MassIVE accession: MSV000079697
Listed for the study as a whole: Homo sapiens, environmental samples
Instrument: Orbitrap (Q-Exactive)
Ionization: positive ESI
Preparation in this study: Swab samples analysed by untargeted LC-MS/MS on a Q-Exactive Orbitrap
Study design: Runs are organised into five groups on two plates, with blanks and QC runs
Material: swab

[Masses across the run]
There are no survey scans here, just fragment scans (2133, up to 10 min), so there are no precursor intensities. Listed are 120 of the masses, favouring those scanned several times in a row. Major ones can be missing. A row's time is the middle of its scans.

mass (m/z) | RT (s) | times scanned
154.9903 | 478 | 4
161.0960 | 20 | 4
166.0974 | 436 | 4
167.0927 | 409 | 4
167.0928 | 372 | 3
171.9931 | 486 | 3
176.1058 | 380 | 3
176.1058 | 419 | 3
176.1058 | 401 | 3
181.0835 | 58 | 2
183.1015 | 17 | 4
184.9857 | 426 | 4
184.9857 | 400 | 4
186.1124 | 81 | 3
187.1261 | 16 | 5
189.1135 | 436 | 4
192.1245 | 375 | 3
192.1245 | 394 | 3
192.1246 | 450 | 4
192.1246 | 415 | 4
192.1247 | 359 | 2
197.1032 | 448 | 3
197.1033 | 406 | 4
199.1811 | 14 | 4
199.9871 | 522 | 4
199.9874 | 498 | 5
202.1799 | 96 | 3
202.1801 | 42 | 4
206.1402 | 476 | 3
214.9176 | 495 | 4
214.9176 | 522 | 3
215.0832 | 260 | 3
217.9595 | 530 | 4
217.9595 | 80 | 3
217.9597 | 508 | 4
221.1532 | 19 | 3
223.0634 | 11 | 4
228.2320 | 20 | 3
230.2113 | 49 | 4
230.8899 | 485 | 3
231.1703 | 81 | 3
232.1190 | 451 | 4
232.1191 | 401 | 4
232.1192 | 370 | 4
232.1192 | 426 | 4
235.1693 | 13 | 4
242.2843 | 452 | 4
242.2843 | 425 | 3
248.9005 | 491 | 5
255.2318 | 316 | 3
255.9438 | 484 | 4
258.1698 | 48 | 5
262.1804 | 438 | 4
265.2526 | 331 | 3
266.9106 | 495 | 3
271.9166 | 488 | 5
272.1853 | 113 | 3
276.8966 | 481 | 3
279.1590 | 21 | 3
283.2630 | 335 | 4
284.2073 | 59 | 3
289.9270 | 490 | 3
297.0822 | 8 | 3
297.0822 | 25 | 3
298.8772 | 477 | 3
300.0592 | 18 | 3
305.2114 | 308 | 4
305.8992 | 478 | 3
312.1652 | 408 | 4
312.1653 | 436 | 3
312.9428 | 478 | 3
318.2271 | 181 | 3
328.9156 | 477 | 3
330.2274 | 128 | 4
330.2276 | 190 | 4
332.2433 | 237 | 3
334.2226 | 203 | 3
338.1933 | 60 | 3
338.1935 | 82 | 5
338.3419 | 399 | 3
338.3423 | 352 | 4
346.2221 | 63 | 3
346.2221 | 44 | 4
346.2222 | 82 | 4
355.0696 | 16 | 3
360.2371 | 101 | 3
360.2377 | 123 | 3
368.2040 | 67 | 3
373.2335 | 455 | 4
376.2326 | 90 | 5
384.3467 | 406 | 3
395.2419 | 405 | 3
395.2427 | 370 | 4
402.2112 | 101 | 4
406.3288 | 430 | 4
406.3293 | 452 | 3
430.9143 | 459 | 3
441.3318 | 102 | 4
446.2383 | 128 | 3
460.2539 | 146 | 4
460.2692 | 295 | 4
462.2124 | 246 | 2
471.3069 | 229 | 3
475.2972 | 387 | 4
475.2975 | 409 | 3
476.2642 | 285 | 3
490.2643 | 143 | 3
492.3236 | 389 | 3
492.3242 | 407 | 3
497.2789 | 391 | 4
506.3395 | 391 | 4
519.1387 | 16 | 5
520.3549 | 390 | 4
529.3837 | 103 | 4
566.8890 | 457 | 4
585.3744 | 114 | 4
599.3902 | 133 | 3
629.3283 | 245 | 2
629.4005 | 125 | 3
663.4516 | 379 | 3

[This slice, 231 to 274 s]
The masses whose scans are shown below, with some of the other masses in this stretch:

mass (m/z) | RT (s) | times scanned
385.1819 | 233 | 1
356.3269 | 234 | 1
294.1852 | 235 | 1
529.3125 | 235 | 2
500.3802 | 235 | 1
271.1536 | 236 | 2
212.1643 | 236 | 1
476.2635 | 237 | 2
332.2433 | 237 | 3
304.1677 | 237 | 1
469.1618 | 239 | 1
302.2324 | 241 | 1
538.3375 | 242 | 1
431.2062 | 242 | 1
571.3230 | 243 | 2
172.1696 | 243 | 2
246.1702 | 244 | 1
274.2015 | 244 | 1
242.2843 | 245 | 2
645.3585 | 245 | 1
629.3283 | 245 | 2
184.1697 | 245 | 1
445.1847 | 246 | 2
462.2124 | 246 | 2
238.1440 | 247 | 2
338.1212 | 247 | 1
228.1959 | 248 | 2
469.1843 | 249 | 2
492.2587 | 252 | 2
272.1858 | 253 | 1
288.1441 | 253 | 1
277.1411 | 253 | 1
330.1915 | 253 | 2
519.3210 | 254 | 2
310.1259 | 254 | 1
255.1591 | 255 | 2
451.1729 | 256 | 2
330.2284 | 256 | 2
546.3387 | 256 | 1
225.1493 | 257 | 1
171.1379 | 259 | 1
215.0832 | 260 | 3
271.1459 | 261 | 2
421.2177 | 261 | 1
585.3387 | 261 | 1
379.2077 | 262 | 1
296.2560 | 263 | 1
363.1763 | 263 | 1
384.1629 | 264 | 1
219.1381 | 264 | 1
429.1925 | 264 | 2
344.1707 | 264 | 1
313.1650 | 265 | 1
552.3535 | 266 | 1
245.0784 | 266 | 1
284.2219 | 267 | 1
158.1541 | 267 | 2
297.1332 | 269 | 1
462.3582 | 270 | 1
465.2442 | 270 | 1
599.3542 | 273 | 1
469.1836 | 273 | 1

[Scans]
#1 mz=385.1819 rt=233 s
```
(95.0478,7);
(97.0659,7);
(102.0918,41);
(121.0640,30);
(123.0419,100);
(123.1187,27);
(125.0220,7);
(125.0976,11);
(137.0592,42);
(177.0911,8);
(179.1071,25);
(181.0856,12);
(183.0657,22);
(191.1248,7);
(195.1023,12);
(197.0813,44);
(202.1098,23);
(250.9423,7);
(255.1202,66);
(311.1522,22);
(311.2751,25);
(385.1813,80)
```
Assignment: Fragments with one fitting formula: 102.0918 C5H12NO+.

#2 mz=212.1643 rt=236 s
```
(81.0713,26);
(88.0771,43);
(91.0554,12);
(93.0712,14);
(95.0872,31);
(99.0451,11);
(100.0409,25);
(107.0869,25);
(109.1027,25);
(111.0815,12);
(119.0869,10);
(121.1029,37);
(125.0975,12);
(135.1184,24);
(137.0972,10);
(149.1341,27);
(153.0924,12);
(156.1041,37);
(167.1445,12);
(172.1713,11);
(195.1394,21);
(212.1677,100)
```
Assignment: Precursor loses NH3 to 195.1394, CH3NO to 167.1445, C3H9N to 153.0924. Fragments with one fitting formula: 137.0972 C9H13O+, 111.0815 C7H11O+, 99.0451 C5H7O2+.

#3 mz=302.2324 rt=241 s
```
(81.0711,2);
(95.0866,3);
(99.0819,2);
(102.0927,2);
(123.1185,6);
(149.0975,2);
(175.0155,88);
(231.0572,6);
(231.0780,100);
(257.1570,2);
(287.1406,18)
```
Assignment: Ion formula probably C16H32NO4+. Much of the strong signal is not assigned to this ion.

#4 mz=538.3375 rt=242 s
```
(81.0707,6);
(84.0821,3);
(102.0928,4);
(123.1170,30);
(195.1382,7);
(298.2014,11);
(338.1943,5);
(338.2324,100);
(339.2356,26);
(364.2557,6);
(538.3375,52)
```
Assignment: Fragments with one fitting formula: 81.0707 C6H9+.

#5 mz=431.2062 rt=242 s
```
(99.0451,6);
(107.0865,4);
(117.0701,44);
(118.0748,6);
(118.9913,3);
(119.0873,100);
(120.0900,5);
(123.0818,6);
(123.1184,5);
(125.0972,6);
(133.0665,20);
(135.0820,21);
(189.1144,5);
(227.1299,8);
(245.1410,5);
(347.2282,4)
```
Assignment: Composition C24H31O7+; not identified further. This scan alone may not settle the call. Much of the strong signal is not assigned to this ion.

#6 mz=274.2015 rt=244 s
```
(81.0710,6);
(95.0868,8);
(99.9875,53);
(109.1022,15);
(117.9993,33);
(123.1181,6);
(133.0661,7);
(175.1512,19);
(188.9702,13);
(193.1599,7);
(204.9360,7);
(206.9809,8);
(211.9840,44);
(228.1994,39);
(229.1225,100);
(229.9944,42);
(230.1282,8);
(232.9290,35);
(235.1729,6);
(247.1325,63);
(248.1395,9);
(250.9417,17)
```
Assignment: Ion formula probably C14H28NO4+. The call may need more than this one scan. Much of the strong signal is not assigned to this ion.

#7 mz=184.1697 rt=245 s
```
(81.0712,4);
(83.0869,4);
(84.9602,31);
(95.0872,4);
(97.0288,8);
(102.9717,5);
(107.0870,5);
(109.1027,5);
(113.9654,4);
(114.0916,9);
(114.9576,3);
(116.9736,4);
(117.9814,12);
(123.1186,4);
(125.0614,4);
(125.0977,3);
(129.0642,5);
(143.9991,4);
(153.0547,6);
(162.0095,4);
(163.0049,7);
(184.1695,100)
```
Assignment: Precursor loses C3H9N to 125.0977. Composition C11H22NO+; not identified further. This scan alone may not settle the call.

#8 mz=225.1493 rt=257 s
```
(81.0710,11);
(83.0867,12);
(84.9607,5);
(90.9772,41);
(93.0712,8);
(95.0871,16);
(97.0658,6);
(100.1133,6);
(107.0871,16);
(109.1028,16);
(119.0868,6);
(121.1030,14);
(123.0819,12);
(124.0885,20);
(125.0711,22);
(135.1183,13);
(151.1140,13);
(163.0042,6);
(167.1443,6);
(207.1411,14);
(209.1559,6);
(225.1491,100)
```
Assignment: Composition C13H21O3+; not identified further. This scan alone may not settle the call.

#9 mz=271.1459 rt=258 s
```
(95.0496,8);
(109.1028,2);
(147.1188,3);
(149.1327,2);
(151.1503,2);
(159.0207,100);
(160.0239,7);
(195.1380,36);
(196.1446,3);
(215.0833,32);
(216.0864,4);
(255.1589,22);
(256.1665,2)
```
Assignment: Precursor loses C4H8 to 215.0833. Likely formula C14H23O3P ([M+H]+, ion C14H24O3P+). Class: Benzene and substituted derivatives.
Structure candidates for C14H23O3P [M+H]+, most likely first:
  bis(2-methylpropyl) phenyl phosphite, CC(C)COP(OCC(C)C)Oc1ccccc1, p=0.05
  dibutyl phenyl phosphite, CCCCOP(OCCCC)Oc1ccccc1, p=0.05
  something else, p=0.90

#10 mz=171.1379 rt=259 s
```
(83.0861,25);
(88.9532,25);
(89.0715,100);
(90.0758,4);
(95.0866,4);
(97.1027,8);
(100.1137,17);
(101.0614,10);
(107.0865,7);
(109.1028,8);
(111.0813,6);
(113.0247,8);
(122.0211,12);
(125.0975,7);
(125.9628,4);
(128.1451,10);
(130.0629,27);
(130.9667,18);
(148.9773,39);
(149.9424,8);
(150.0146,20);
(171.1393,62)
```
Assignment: Composition C10H19O2+; not identified further. This scan alone may not settle the call. Much of the strong signal is not assigned to this ion.

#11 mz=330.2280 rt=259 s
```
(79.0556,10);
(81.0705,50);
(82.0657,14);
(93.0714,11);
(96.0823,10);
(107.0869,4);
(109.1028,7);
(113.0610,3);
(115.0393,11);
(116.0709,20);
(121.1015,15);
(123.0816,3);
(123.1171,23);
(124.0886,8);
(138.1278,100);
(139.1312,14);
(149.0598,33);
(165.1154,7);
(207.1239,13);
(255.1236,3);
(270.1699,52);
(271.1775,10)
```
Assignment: Ion formula probably C17H32NO5+. This scan alone may not settle the call.

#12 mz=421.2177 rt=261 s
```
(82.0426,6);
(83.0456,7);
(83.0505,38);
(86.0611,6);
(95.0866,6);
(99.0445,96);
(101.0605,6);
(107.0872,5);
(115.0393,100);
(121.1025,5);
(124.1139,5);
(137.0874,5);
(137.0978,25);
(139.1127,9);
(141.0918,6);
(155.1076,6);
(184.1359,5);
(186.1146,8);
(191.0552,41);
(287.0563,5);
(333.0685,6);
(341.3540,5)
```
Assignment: Fragments with one fitting formula: 141.0918 C8H13O2+, 139.1127 C9H15O+, 115.0393 C5H7O3+, 101.0605 C5H9O2+, 99.0445 C5H7O2+.

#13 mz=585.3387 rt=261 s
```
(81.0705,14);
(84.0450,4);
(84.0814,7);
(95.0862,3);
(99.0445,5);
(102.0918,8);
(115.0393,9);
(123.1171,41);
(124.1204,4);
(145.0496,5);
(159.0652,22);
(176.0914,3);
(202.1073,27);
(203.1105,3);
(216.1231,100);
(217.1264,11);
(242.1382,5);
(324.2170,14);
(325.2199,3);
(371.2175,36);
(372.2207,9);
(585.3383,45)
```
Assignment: Ion formula probably C29H49N2O10+.

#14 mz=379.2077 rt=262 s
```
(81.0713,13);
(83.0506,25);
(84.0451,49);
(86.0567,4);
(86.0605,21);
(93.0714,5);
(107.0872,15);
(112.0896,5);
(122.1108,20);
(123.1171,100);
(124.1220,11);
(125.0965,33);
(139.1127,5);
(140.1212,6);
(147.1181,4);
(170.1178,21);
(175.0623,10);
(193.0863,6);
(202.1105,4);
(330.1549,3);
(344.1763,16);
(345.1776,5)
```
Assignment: Ion formula probably C16H31N2O8+.

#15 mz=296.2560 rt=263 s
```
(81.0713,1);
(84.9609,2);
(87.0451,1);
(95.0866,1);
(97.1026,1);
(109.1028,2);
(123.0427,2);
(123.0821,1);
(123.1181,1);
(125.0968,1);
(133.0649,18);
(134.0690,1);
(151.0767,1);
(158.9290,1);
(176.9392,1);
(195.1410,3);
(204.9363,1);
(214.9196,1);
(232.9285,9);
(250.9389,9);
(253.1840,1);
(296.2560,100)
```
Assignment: Composition C16H35NNaO2+; not identified further. Another ion of the same compound would help confirm this.

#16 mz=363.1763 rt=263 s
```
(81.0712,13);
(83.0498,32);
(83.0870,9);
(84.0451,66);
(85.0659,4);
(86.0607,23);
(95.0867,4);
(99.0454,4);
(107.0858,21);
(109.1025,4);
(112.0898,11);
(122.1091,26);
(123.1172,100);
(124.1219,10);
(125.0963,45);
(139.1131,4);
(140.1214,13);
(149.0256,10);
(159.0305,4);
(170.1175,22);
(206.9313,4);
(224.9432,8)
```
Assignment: Fragments with one fitting formula: 107.0858 C8H11+, 86.0607 C4H8NO+, 84.0451 C4H6NO+, 83.0498 C5H7O+. Often a marker: 84.0451 (glutamate or glutamine fragment); isomers are possible. Ranked ion formulas (unconfirmed): C15H27N2O8+, score 0.43.

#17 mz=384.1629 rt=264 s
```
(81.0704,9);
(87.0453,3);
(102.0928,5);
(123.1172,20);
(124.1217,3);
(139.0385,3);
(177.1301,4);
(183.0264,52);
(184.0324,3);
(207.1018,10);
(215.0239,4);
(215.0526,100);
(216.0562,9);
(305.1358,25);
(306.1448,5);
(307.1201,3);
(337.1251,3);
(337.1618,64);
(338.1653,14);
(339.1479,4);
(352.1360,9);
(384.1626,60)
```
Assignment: Likely formula C16H27NO8 ([M+Na]+, ion C16H27NNaO8+).

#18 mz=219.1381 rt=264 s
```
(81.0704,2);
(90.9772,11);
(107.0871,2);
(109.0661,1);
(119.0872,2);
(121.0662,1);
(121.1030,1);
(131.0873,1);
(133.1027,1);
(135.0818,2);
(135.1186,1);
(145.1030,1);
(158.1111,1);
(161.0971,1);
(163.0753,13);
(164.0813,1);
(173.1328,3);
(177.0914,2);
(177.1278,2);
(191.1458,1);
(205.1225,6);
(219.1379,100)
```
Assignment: Precursor loses C2H2O to 177.1278, C3H6 to 177.0914, CH2O2 to 173.1328, C4H8 to 163.0753. Composition C14H19O2+; not identified further. This scan alone may not settle the call.

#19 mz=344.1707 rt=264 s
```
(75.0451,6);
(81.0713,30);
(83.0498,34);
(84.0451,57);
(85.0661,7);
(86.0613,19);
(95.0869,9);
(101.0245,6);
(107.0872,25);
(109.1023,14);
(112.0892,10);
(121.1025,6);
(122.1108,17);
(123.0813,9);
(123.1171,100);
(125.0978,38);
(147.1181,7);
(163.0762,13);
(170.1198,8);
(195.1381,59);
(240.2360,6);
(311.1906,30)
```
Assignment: Fragments with one fitting formula: 147.1181 C11H15+, 123.0813 C8H11O+, 84.0451 C4H6NO+, 83.0498 C5H7O+. Often a marker: 84.0451 (glutamate or glutamine fragment); isomers are possible. Ranked ion formulas (unconfirmed): C16H26NO7+, score 0.52.

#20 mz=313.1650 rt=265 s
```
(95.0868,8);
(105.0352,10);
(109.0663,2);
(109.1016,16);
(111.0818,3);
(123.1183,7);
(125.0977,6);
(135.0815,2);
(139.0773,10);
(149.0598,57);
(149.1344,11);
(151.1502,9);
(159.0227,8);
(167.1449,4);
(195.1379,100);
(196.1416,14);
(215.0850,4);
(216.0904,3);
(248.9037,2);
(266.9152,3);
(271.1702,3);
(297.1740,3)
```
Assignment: Likely formula C16H24O6 ([M+H]+, ion C16H25O6+).

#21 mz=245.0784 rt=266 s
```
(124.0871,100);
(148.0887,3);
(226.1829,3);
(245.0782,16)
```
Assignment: Composition C12H14NaO4+; not identified further. Another ion of the same compound would help confirm this.

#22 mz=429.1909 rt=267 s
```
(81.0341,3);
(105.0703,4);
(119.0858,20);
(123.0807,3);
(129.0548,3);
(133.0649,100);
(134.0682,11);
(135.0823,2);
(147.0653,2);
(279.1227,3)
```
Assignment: Ion formula probably C24H29O7+.

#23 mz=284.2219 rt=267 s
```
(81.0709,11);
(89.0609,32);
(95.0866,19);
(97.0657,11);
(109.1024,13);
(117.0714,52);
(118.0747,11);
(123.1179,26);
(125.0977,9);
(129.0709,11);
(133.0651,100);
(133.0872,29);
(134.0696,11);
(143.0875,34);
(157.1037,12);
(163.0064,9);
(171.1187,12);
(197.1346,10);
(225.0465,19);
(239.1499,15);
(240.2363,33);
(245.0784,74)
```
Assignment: Ion formula probably C16H30NO3+. Another ion of the same compound would help confirm this.

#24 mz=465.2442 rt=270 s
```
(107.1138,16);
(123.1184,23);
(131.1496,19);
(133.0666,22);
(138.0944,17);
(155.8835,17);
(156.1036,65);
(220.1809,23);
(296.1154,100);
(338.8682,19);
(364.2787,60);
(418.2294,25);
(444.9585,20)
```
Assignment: Ion formula probably C23H38NaO8+. Another ion of the same compound would help confirm this.

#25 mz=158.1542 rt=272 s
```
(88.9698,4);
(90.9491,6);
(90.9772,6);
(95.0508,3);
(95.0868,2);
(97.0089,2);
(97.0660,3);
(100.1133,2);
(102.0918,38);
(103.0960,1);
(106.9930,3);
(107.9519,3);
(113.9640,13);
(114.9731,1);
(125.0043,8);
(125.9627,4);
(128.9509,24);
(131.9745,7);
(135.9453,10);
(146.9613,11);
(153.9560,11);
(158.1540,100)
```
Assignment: Precursor loses C4H8 to 102.0918. Ion formula probably C9H20NO+.

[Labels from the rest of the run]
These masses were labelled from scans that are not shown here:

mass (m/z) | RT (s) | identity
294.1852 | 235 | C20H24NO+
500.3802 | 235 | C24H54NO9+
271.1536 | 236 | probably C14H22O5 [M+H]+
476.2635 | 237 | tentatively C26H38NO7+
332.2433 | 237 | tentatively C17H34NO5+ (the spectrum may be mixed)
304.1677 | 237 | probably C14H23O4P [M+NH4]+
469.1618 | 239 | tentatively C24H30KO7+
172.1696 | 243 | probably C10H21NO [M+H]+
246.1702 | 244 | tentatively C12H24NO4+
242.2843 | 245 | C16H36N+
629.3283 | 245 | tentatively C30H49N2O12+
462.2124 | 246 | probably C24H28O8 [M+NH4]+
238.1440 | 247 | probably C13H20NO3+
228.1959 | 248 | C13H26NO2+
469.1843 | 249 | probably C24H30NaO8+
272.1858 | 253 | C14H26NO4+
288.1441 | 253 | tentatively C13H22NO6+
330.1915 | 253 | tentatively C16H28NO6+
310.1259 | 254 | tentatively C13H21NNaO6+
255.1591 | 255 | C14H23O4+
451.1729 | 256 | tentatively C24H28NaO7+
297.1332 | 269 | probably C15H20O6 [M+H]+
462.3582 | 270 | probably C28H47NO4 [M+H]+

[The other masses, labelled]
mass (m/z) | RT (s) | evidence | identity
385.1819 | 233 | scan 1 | unlabelled
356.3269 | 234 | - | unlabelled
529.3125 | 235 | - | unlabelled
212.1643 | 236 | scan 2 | unlabelled
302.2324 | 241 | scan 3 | tentatively C16H32NO4+ (the spectrum may be mixed)
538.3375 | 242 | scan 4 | unlabelled
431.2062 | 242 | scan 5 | probably C24H31O7+ (the spectrum may be mixed)
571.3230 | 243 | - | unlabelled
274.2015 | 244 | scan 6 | tentatively C14H28NO4+ (the spectrum may be mixed)
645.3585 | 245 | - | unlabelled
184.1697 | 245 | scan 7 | probably C11H22NO+
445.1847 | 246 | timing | probably [M+H]+ of the molecule that gives 462.2124 (C24H28O8)
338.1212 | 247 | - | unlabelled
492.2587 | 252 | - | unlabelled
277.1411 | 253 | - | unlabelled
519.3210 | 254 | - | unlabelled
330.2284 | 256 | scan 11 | tentatively C17H32NO5+
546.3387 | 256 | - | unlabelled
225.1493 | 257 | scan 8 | probably C13H21O3+
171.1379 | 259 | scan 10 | probably C10H19O2+ (the spectrum may be mixed)
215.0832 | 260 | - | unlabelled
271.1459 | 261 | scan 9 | probably C14H23O3P [M+H]+
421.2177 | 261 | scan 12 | unlabelled
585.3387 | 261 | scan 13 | tentatively C29H49N2O10+
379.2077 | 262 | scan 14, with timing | probably [M+NH4]+ of the molecule that gives 384.1629 (C16H27NO8)
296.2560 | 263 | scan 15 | probably C16H35NNaO2+
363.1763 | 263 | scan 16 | unlabelled
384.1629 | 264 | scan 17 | probably C16H27NO8 [M+Na]+
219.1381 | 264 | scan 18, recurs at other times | probably C14H19O2+ (perhaps background, or a peak's tail)
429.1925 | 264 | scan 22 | tentatively C24H29O7+
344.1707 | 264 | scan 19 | unlabelled
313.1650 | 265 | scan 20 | probably C16H24O6 [M+H]+
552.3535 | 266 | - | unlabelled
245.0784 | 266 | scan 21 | probably C12H14NaO4+
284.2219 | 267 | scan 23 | tentatively C16H30NO3+
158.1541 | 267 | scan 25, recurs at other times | tentatively C9H20NO+ (perhaps background, or a peak's tail)
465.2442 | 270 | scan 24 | tentatively C23H38NaO8+
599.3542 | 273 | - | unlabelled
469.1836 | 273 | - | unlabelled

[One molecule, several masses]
- At 246 s, 2 masses probably come from one molecule, C24H28O8: 462.2124 [M+NH4]+ and 445.1847 [M+H]+.
- At 264 s, 2 masses probably come from one molecule, C16H27NO8: 384.1629 [M+Na]+ and 379.2077 [M+NH4]+.